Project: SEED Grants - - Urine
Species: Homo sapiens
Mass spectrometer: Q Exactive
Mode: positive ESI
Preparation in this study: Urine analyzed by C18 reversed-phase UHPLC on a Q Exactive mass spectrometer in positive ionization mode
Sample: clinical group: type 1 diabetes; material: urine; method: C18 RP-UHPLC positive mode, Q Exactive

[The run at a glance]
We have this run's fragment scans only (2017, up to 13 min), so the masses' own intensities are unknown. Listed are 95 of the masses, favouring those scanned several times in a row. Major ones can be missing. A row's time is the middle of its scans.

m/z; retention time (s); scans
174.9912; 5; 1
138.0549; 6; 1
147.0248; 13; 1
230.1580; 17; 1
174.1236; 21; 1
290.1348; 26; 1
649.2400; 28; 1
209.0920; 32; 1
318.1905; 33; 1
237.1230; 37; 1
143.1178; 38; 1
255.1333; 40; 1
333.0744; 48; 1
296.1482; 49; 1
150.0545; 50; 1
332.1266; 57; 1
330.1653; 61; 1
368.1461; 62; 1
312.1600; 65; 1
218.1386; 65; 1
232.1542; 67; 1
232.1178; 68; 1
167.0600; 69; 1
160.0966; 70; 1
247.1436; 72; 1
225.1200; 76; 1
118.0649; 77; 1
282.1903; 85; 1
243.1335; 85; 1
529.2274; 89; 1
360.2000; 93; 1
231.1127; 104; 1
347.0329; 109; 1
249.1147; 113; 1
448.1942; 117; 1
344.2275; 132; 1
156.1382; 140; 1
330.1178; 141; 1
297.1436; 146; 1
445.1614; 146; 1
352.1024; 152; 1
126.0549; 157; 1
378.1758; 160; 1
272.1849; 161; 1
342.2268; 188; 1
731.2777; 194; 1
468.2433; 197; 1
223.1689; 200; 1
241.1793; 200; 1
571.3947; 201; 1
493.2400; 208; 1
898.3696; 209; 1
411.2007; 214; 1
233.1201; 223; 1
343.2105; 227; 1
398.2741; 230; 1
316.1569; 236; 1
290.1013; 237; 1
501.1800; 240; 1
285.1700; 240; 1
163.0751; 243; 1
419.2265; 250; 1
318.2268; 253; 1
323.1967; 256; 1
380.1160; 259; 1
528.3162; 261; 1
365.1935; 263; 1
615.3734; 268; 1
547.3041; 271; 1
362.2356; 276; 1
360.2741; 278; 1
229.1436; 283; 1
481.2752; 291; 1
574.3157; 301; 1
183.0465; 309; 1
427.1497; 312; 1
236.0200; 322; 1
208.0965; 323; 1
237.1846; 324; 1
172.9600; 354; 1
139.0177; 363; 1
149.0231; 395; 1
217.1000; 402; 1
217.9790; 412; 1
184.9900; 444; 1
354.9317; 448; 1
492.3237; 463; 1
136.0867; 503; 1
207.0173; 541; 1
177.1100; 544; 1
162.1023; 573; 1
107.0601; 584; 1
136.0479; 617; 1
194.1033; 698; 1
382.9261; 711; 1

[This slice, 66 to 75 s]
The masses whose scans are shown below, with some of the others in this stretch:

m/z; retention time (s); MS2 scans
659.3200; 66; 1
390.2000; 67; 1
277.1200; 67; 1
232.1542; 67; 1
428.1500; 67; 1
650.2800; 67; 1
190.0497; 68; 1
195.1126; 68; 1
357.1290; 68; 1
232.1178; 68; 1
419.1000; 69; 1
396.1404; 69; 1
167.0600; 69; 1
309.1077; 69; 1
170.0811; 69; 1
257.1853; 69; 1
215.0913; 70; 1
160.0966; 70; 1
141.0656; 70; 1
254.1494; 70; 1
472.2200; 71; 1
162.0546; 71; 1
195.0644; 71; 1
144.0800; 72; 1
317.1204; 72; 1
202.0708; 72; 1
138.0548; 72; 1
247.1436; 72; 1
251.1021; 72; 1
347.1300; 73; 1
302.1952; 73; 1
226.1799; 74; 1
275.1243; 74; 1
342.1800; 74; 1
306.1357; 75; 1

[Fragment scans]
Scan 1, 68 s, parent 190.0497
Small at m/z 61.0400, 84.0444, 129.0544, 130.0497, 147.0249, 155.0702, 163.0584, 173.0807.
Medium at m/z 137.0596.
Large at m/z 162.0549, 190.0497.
Tentatively Kynurenic acid, O=C(O)c1cc(=O)c2ccccc2[nH]1 (C10H7NO3, [M+H]+).
Structure candidates for C10H7NO3 [M+H]+, most likely first: Kynurenic acid, O=C(O)c1cc(=O)c2ccccc2[nH]1 (0.62) | 8-hydroxy-2-quinolinecarboxylic acid, O=C(O)c1ccc2cccc(O)c2n1 (0.06) | none of these (0.32)
Peaks: 190.0497 = precursor | 162.0549 = C9H8NO2+ (loss of CO)

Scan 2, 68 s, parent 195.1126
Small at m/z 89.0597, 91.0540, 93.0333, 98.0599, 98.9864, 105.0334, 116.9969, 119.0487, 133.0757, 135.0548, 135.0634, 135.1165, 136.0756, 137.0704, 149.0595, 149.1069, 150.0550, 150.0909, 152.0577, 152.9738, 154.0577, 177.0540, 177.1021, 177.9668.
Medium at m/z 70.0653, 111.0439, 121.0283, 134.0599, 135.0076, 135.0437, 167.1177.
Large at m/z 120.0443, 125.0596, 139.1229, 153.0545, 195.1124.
Ion C10H15N2O2+, likely [M+H]+ of C10H14N2O2; structure open.
Structure candidates for C10H14N2O2 [M+H]+, most likely first: O=C1C2CCCN2C(=O)C2CCCN12 (0.11) | none of these (0.89)
Peaks: 195.1124 = precursor | 177.1021 = C10H13N2O+ (loss of H2O) | 167.1177 = C9H15N2O+ (loss of CO) | 150.0909 = C9H12NO+ (loss of CH3NO) | 150.0550 = C8H8NO2+ (loss of C2H7N) | 149.1069 = C9H13N2+ (loss of CH2O2) | 149.0595 = C9H9O2+ (loss of CH6N2) | 139.1229 = C8H15N2+ (loss of C2O2) | 137.0704 = C7H9N2O+ (loss of C3H6O) | 136.0756 = C8H10NO+ (loss of C2H5NO) | 135.0548 = C7H7N2O+ (loss of C3H8O) | 135.0437 = C8H7O2+ (loss of C2H8N2) | 134.0599 = C8H8NO+ (loss of C2H7NO) | 133.0757 = C8H9N2+ (loss of C2H6O2) | 125.0596 = C7H9O2+ (loss of C3H6N2) | 121.0283 = C7H5O2+ (loss of C3H10N2) | 120.0443 = C7H6NO+ (loss of C3H9NO) | 119.0487 = C8H7O+ (loss of C2H8N2O) | 111.0439 = C6H7O2+ (loss of C4H8N2) | 105.0334 = C7H5O+ (loss of C3H10N2O) | 98.0599 = C5H8NO+ (loss of C5H7NO) | 93.0333 = C6H5O+ | 91.0540 = C7H7+ | 70.0653 = C4H8N+

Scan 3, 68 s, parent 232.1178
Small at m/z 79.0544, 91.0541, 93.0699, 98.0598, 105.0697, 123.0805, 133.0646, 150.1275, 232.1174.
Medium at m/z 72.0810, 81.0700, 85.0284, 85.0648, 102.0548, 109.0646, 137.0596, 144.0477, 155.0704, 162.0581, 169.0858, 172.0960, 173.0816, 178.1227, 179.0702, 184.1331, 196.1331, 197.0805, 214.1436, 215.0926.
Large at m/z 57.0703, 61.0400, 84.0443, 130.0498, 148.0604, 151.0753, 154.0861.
Ion C10H18NO5+, likely [M+H]+ of C10H17NO5; structure open. Class: Carboxylic acids and derivatives.
Structure candidates for C10H17NO5 [M+H]+, most likely first: CC(C)CC(=O)NC(CCC(=O)O)C(=O)O (0.19) | 2-(2-methylbutanoylamino)pentanedioic acid, CCC(C)C(=O)NC(CCC(=O)O)C(=O)O (0.10) | none of these (0.71)
Peaks: 232.1174 = precursor | 197.0805 = C10H13O4+ (loss of H2O + NH3) | 179.0702 = C10H11O3+ (loss of 2 H2O + NH3) | 173.0816 = C8H13O4+ (loss of C2H5NO) | 172.0960 = C8H14NO3+ (loss of C2H4O2) | 169.0858 = C9H13O3+ (loss of CH5NO2) | 155.0704 = C8H11O3+ (loss of C2H7NO2) | 154.0861 = C8H12NO2+ (loss of C2H6O3) | 151.0753 = C9H11O2+ | 148.0604 = C5H10NO4+ (loss of C5H8O) | 137.0596 = C8H9O2+ | 133.0646 = C9H9O+ | 130.0498 = C5H8NO3+ | 123.0805 = C8H11O+ | 109.0646 = C7H9O+ | 105.0697 = C8H9+ | 102.0548 = C4H8NO2+ | 98.0598 = C5H8NO+ | 93.0699 = C7H9+ | 91.0541 = C7H7+ | 85.0648 = C5H9O+ | 85.0284 = C4H5O2+ | 84.0443 = C4H6NO+ | 81.0700 = C6H9+ | 79.0544 = C6H7+ | 72.0810 = C4H10N+ | 57.0703 = C4H9+

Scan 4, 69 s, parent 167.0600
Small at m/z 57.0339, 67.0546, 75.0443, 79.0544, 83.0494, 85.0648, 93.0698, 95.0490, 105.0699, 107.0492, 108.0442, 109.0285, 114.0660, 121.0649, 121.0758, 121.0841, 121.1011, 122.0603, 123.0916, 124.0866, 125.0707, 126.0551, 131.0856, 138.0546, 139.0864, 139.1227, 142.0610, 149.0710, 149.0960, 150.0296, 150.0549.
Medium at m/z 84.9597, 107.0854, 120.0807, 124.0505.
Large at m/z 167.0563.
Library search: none. No confident formula. Small ions: 85.0648 C5H9O+, 75.0443 C3H7O2+, 57.0339 C3H5O+.

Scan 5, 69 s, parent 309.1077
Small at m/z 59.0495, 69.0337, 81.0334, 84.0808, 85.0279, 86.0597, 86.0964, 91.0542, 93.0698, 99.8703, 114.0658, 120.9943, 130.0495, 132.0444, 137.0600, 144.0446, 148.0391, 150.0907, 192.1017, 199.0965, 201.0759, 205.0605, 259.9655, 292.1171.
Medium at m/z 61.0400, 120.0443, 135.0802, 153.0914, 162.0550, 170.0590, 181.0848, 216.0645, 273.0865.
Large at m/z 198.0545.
Tentative composition C14H17N2O6+.
Structure candidates for C14H16N2O6 [M+H]+, most likely first: 2-[(4-acetamidobenzoyl)amino]pentanedioic acid, CC(=O)Nc1ccc(C(=O)NC(CCC(=O)O)C(=O)O)cc1 (0.15) | O=C(O)CNC(=O)c1cccc2c1NC1OCCCC1(O)O2 (in silico) (0.08) | none of these (0.77)
Peaks: 273.0865 = C14H13N2O4+ (loss of 2 H2O) | 216.0645 = C12H10NO3+ (loss of C2H7NO3) | 205.0605 = C10H9N2O3+ | 201.0759 = C9H13O5+ | 199.0965 = C10H15O4+ | 198.0545 = C12H8NO2+ | 192.1017 = C11H14NO2+ | 181.0848 = C10H13O3+ | 170.0590 = C11H8NO+ | 162.0550 = C9H8NO2+ | 153.0914 = C9H13O2+ | 150.0907 = C9H12NO+ | 148.0391 = C8H6NO2+ | 144.0446 = C9H6NO+ | 137.0600 = C8H9O2+ | 135.0802 = C9H11O+ | 132.0444 = C8H6NO+ | 130.0495 = C5H8NO3+ | 120.0443 = C7H6NO+ | 86.0964 = C5H12N+ | 86.0597 = C4H8NO+ | 85.0279 = C4H5O2+ | 84.0808 = C5H10N+ | 81.0334 = C5H5O+ | 69.0337 = C4H5O+ | 59.0495 = C3H7O+

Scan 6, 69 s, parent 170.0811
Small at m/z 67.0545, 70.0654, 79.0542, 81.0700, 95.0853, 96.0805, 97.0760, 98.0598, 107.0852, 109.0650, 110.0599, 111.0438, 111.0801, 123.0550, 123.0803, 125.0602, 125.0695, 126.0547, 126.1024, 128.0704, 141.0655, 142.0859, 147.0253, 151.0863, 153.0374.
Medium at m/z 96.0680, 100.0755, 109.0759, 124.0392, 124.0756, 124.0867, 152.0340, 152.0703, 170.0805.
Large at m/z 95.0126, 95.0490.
Ion C8H12NO3+, likely [M+H]+ of C8H11NO3; structure open.
Structure candidates for C8H11NO3 [M+H]+, most likely first: 2-[[(2E,4E)-hexa-2,4-dienoyl]amino]acetic acid, CC=CC=CC(=O)NCC(=O)O (in silico) (0.11) | none of these (0.89)
Peaks: 170.0805 = precursor | 152.0703 = C8H10NO2+ (loss of H2O) | 142.0859 = C7H12NO2+ (loss of CO) | 128.0704 = C6H10NO2+ (loss of C2H2O) | 126.0547 = C6H8NO2+ (loss of C2H4O) | 125.0602 = C7H9O2+ (loss of CH3NO) | 124.0756 = C7H10NO+ (loss of CH2O2) | 124.0392 = C6H6NO2+ (loss of C2H6O) | 111.0438 = C6H7O2+ (loss of C2H5NO) | 110.0599 = C6H8NO+ (loss of C2H4O2) | 100.0755 = C5H10NO+ (loss of C3H2O2) | 98.0598 = C5H8NO+ (loss of C3H4O2) | 95.0490 = C6H7O+ (loss of C2H5NO2) | 95.0126 = C5H3O2+ (loss of C3H9NO) | 81.0700 = C6H9+ (loss of C2H3NO3) | 70.0654 = C4H8N+ | 67.0545 = C5H7+

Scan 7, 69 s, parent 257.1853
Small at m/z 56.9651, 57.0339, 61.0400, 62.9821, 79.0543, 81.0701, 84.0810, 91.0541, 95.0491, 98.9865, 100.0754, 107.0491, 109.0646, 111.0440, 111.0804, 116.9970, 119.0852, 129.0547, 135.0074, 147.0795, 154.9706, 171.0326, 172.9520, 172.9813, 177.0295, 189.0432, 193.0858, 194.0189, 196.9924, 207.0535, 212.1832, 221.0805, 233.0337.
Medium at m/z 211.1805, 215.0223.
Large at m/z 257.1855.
Ion formula C13H25N2O3+; adduct and structure open. This scan alone may not settle the call.

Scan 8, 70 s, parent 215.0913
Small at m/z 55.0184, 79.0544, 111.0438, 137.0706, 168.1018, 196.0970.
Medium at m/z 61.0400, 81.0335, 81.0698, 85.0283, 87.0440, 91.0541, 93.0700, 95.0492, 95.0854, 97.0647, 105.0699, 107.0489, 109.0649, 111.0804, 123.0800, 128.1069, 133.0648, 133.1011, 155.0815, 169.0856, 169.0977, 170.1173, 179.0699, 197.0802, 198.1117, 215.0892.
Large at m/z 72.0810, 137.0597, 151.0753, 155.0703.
Appears at about the same time as scan 3, and together they fit one molecule, C10H17NO5, as [M+H]+ there and [M+H-NH3]+ here. That would make the ion C10H15O5+.
Peaks: 215.0892 = precursor | 197.0802 = C10H13O4+ (loss of H2O) | 179.0699 = C10H11O3+ (loss of 2 H2O) | 169.0856 = C9H13O3+ (loss of CH2O2) | 155.0703 = C8H11O3+ (loss of C2H4O2) | 151.0753 = C9H11O2+ (loss of CH2O2 + H2O) | 137.0597 = C8H9O2+ (loss of C2H6O3) | 133.0648 = C9H9O+ | 123.0800 = C8H11O+ (loss of C2H4O4) | 111.0804 = C7H11O+ | 111.0438 = C6H7O2+ | 109.0649 = C7H9O+ | 107.0489 = C7H7O+ | 105.0699 = C8H9+ | 97.0647 = C6H9O+ | 95.0854 = C7H11+ | 95.0492 = C6H7O+ | 93.0700 = C7H9+ | 91.0541 = C7H7+ | 87.0440 = C4H7O2+ | 85.0283 = C4H5O2+ | 81.0698 = C6H9+ | 81.0335 = C5H5O+ | 79.0544 = C6H7+ | 55.0184 = C3H3O+

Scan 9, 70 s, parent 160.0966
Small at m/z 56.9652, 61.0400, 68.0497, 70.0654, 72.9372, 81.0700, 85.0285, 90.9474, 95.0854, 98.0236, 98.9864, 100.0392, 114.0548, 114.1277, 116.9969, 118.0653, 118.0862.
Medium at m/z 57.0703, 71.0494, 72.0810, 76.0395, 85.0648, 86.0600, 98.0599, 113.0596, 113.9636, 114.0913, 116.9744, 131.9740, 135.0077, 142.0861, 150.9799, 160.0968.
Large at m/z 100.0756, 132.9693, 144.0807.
Ion C7H14NO3+, likely [M+H]+ of C7H13NO3; structure open.
Structure candidates for C7H13NO3 [M+H]+, most likely first: Gly-C5:0, CCCCC(=O)NCC(=O)O (0.08) | Isovalerylglycine, CC(C)CC(=O)NCC(=O)O (0.04) | 2-methylbutyrylglycine, CCC(C)C(=O)NCC(=O)O (0.03) | none of these (0.85)
Peaks: 160.0968 = precursor | 142.0861 = C7H12NO2+ (loss of H2O) | 118.0862 = C5H12NO2+ (loss of C2H2O) | 114.0913 = C6H12NO+ (loss of CH2O2) | 114.0548 = C5H8NO2+ (loss of C2H6O) | 113.0596 = C6H9O2+ (loss of CH5NO) | 100.0756 = C5H10NO+ (loss of C2H4O2) | 100.0392 = C4H6NO2+ (loss of C3H8O) | 98.0599 = C5H8NO+ (loss of C2H6O2) | 98.0236 = C4H4NO2+ | 86.0600 = C4H8NO+ (loss of C3H6O2) | 85.0648 = C5H9O+ (loss of C2H5NO2) | 85.0285 = C4H5O2+ (loss of C3H9NO) | 81.0700 = C6H9+ (loss of CH5NO3) | 76.0395 = C2H6NO2+ (loss of C5H8O) | 72.0810 = C4H10N+ (loss of C3H4O3) | 71.0494 = C4H7O+ (loss of C3H7NO2) | 70.0654 = C4H8N+ (loss of C3H6O3) | 68.0497 = C4H6N+ (loss of C3H8O3) | 57.0703 = C4H9+

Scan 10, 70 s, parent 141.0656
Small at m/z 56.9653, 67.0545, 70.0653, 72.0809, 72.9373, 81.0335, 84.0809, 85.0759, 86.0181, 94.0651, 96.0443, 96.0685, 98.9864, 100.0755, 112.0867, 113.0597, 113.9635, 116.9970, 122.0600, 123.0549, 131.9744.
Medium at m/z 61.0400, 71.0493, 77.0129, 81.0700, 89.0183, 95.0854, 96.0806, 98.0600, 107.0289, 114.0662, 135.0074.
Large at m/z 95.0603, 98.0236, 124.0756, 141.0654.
Ion C6H9N2O2+, likely [M+H]+ of C6H8N2O2; structure open.
Peaks: 141.0654 = precursor | 123.0549 = C6H7N2O+ (loss of H2O) | 98.0600 = C5H8NO+ (loss of HNCO) | 98.0236 = C4H4NO2+ (loss of C2H5N) | 95.0603 = C5H7N2+ (loss of CH2O2) | 85.0759 = C4H9N2+ (loss of C2O2) | 81.0335 = C5H5O+ (loss of CH4N2O) | 77.0129 = C4HN2+ | 71.0493 = C4H7O+ (loss of C2H2N2O) | 70.0653 = C4H8N+ (loss of C2HNO2) | 67.0545 = C5H7+ (loss of CH2N2O2)

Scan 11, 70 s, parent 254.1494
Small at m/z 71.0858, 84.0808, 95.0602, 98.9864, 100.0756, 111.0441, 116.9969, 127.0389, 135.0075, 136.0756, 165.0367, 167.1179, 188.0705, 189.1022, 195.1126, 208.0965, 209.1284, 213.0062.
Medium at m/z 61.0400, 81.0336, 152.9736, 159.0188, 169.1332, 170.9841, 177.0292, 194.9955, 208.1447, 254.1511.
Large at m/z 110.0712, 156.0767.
[M+H]+ of C12H19N3O3; probably 2-(hexanoylamino)-3-(1H-imidazol-5-yl)propanoic acid, CCCCCC(=O)NC(Cc1cnc[nH]1)C(=O)O or a near isomer. Class: Carboxylic acids and derivatives.
Structure candidates for C12H19N3O3 [M+H]+, most likely first: 2-(hexanoylamino)-3-(1H-imidazol-5-yl)propanoic acid, CCCCCC(=O)NC(Cc1cnc[nH]1)C(=O)O (0.23) | none of these (0.77)
Peaks: 254.1511 = precursor | 209.1284 = C11H17N2O2+ (loss of CH3NO) | 208.1447 = C11H18N3O+ (loss of CH2O2) | 208.0965 = C11H14NO3+ (loss of CH6N2) | 195.1126 = C10H15N2O2+ (loss of C2H5NO) | 189.1022 = C11H13N2O+ | 169.1332 = C9H17N2O+ (loss of C3H3NO2) | 167.1179 = C9H15N2O+ (loss of C3H5NO2) | 156.0767 = C6H10N3O2+ (loss of C6H10O) | 136.0756 = C8H10NO+ | 127.0389 = C6H7O3+ | 111.0441 = C6H7O2+ | 110.0712 = C5H8N3+ | 100.0756 = C5H10NO+ | 95.0602 = C5H7N2+ | 84.0808 = C5H10N+ | 81.0336 = C5H5O+ | 71.0858 = C5H11+

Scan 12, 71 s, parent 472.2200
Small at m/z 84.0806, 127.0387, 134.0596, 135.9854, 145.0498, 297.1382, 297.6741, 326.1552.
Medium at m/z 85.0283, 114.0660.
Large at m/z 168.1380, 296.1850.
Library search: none. No confident formula. Small ions: 114.0660 C4H8N3O+, 85.0283 C4H5O2+.

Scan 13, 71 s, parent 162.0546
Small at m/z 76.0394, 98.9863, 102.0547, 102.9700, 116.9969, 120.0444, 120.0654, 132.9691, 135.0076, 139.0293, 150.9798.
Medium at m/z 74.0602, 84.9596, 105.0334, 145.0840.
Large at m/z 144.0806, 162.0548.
Ion formula C9H8NO2+; adduct and structure open. This scan alone may not settle the call. Some main peaks are unassigned, so the spectrum may be mixed.

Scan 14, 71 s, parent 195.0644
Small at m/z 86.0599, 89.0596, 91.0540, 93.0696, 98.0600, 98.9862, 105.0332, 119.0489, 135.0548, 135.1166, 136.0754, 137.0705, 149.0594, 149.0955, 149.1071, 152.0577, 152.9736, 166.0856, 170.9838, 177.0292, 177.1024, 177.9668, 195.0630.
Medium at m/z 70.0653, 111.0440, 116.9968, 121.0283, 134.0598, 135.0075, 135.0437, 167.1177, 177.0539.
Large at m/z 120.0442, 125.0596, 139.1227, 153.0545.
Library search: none. No confident formula. Mass differences fit H2O to 177.0539, C2H2O to 153.0545, C2H4O2 to 135.0437. Small ions: 153.0545 C8H9O3+, 125.0596 C7H9O2+, 111.0440 C6H7O2+, 91.0540 C7H7+, 89.0596 C4H9O2+, 86.0599 C4H8NO+.

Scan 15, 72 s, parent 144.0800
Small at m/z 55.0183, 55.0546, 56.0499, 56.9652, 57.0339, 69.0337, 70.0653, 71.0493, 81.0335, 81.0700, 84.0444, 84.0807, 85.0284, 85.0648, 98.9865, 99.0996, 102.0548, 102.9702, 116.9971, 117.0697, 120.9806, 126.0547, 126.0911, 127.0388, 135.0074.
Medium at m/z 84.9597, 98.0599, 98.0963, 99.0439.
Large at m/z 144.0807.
Tentative composition C10H10N+. This scan alone may not settle the call.

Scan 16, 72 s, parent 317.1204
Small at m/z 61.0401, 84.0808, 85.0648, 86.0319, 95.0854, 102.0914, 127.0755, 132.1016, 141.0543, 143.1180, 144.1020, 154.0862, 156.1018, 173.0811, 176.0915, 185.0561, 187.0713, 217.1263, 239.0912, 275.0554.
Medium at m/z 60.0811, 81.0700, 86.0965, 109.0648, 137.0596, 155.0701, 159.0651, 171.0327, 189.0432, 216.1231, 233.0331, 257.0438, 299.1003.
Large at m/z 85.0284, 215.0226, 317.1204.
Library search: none. No confident formula. Small ions: 156.1018 C8H14NO2+, 155.0701 C8H11O3+, 154.0862 C8H12NO2+, 144.1020 C7H14NO2+, 143.1180 C7H15N2O+, 127.0755 C7H11O2+, 109.0648 C7H9O+, 102.0914 C5H12NO+, 95.0854 C7H11+, 86.0965 C5H12N+, 85.0648 C5H9O+, 85.0284 C4H5O2+, 84.0808 C5H10N+, 81.0700 C6H9+, 60.0811 C3H10N+. Possible markers: 86.0965 (leucine or isoleucine immonium), 85.0284 (the acylcarnitine marker).

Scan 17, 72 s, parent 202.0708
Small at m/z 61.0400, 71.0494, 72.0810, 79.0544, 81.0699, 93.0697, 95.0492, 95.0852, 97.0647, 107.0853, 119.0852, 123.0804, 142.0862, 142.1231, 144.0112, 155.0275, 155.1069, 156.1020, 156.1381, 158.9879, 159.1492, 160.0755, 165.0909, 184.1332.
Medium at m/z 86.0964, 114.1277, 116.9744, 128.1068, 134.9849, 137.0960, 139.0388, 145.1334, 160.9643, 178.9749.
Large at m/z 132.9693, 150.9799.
Tentative composition C8H12NO5+. This ion alone may not settle the call. Some main peaks are unassigned, so the spectrum may be mixed.

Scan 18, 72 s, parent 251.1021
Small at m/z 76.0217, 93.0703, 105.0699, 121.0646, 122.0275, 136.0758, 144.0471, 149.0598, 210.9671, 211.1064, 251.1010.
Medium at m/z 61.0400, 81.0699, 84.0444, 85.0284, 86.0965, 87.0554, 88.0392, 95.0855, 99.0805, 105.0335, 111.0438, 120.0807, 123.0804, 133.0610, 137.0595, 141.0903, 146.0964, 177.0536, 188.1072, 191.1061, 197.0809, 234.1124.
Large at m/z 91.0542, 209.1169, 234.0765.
[M+H]+ of C12H14N2O4; a weak lead is 4-amino-4-oxo-2-[(2-phenylacetyl)amino]butanoic acid, NC(=O)CC(NC(=O)Cc1ccccc1)C(=O)O or something close to it. Class: Carboxylic acids and derivatives.
Structure candidates for C12H14N2O4 [M+H]+, most likely first: 4-amino-4-oxo-2-[(2-phenylacetyl)amino]butanoic acid, NC(=O)CC(NC(=O)Cc1ccccc1)C(=O)O (0.41) | 2-amino-4-oxo-4-[(2-phenylacetyl)amino]butanoic acid, NC(CC(=O)NC(=O)Cc1ccccc1)C(=O)O (0.07) | none of these (0.52)
Peaks: 251.1010 = precursor | 234.0765 = C12H12NO4+ (loss of NH3) | 197.0809 = C10H13O4+ (loss of C2H2N2) | 177.0536 = C10H9O3+ (loss of C2H6N2O) | 149.0598 = C9H9O2+ | 146.0964 = C10H12N+ | 141.0903 = C8H13O2+ | 137.0595 = C8H9O2+ | 136.0758 = C8H10NO+ | 133.0610 = C4H9N2O3+ | 123.0804 = C8H11O+ | 121.0646 = C8H9O+ | 120.0807 = C8H10N+ | 111.0438 = C6H7O2+ | 105.0699 = C8H9+ | 105.0335 = C7H5O+ | 99.0805 = C6H11O+ | 95.0855 = C7H11+ | 93.0703 = C7H9+ | 91.0542 = C7H7+ | 88.0392 = C3H6NO2+ | 87.0554 = C3H7N2O+ | 85.0284 = C4H5O2+ | 84.0444 = C4H6NO+ | 81.0699 = C6H9+

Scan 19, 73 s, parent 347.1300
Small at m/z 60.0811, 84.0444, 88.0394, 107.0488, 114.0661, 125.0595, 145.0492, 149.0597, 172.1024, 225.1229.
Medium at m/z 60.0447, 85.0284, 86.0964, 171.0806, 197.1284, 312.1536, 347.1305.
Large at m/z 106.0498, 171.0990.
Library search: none. No confident formula. Mass differences fit C6H8O6 to 171.0990. Small ions: 106.0498 C3H8NO3+, 86.0964 C5H12N+, 85.0284 C4H5O2+, 60.0447 C2H6NO+. Possible markers: 86.0964 (leucine or isoleucine immonium), 85.0284 (the acylcarnitine marker).

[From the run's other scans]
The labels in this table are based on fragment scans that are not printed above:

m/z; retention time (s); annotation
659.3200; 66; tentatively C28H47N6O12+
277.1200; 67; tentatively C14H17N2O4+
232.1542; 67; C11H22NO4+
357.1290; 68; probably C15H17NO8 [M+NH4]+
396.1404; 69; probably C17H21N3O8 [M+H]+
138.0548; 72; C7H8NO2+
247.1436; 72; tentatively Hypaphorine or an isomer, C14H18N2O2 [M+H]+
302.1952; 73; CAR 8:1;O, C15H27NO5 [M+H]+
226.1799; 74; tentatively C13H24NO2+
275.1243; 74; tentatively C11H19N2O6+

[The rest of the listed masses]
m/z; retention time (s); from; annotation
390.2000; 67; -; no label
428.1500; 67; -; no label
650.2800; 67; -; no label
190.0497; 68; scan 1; tentatively Kynurenic acid, C10H7NO3 [M+H]+
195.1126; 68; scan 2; probably C10H14N2O2 [M+H]+
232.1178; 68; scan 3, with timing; probably [M+NH4]+ of the molecule that gives 215.0913 (C10H14O5)
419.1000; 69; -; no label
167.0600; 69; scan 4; no label
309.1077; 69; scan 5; tentatively C14H17N2O6+
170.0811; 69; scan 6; probably C8H11NO3 [M+H]+
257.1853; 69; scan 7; probably C13H25N2O3+
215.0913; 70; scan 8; probably C10H14O5 [M+H]+
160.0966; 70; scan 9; probably C7H13NO3 [M+H]+
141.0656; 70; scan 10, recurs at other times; probably C6H8N2O2 [M+H]+ (perhaps background, or a peak's tail)
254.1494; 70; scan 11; likely 2-(hexanoylamino)-3-(1H-imidazol-5-yl)propanoic acid or an isomer, C12H19N3O3 [M+H]+
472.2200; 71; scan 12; no label
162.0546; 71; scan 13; probably C9H8NO2+ (the spectrum may be mixed)
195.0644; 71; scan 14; no label
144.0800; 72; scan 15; tentatively C10H10N+
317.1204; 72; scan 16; no label
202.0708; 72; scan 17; tentatively C8H12NO5+ (the spectrum may be mixed)
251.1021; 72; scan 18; tentatively 4-amino-4-oxo-2-[(2-phenylacetyl)amino]butanoic acid or an isomer, C12H14N2O4 [M+H]+
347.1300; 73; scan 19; no label
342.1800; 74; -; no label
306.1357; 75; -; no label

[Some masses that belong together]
- At 70 s, 2 masses probably come from one molecule, C10H14O5: 215.0913 [M+H]+ and 232.1178 [M+NH4]+.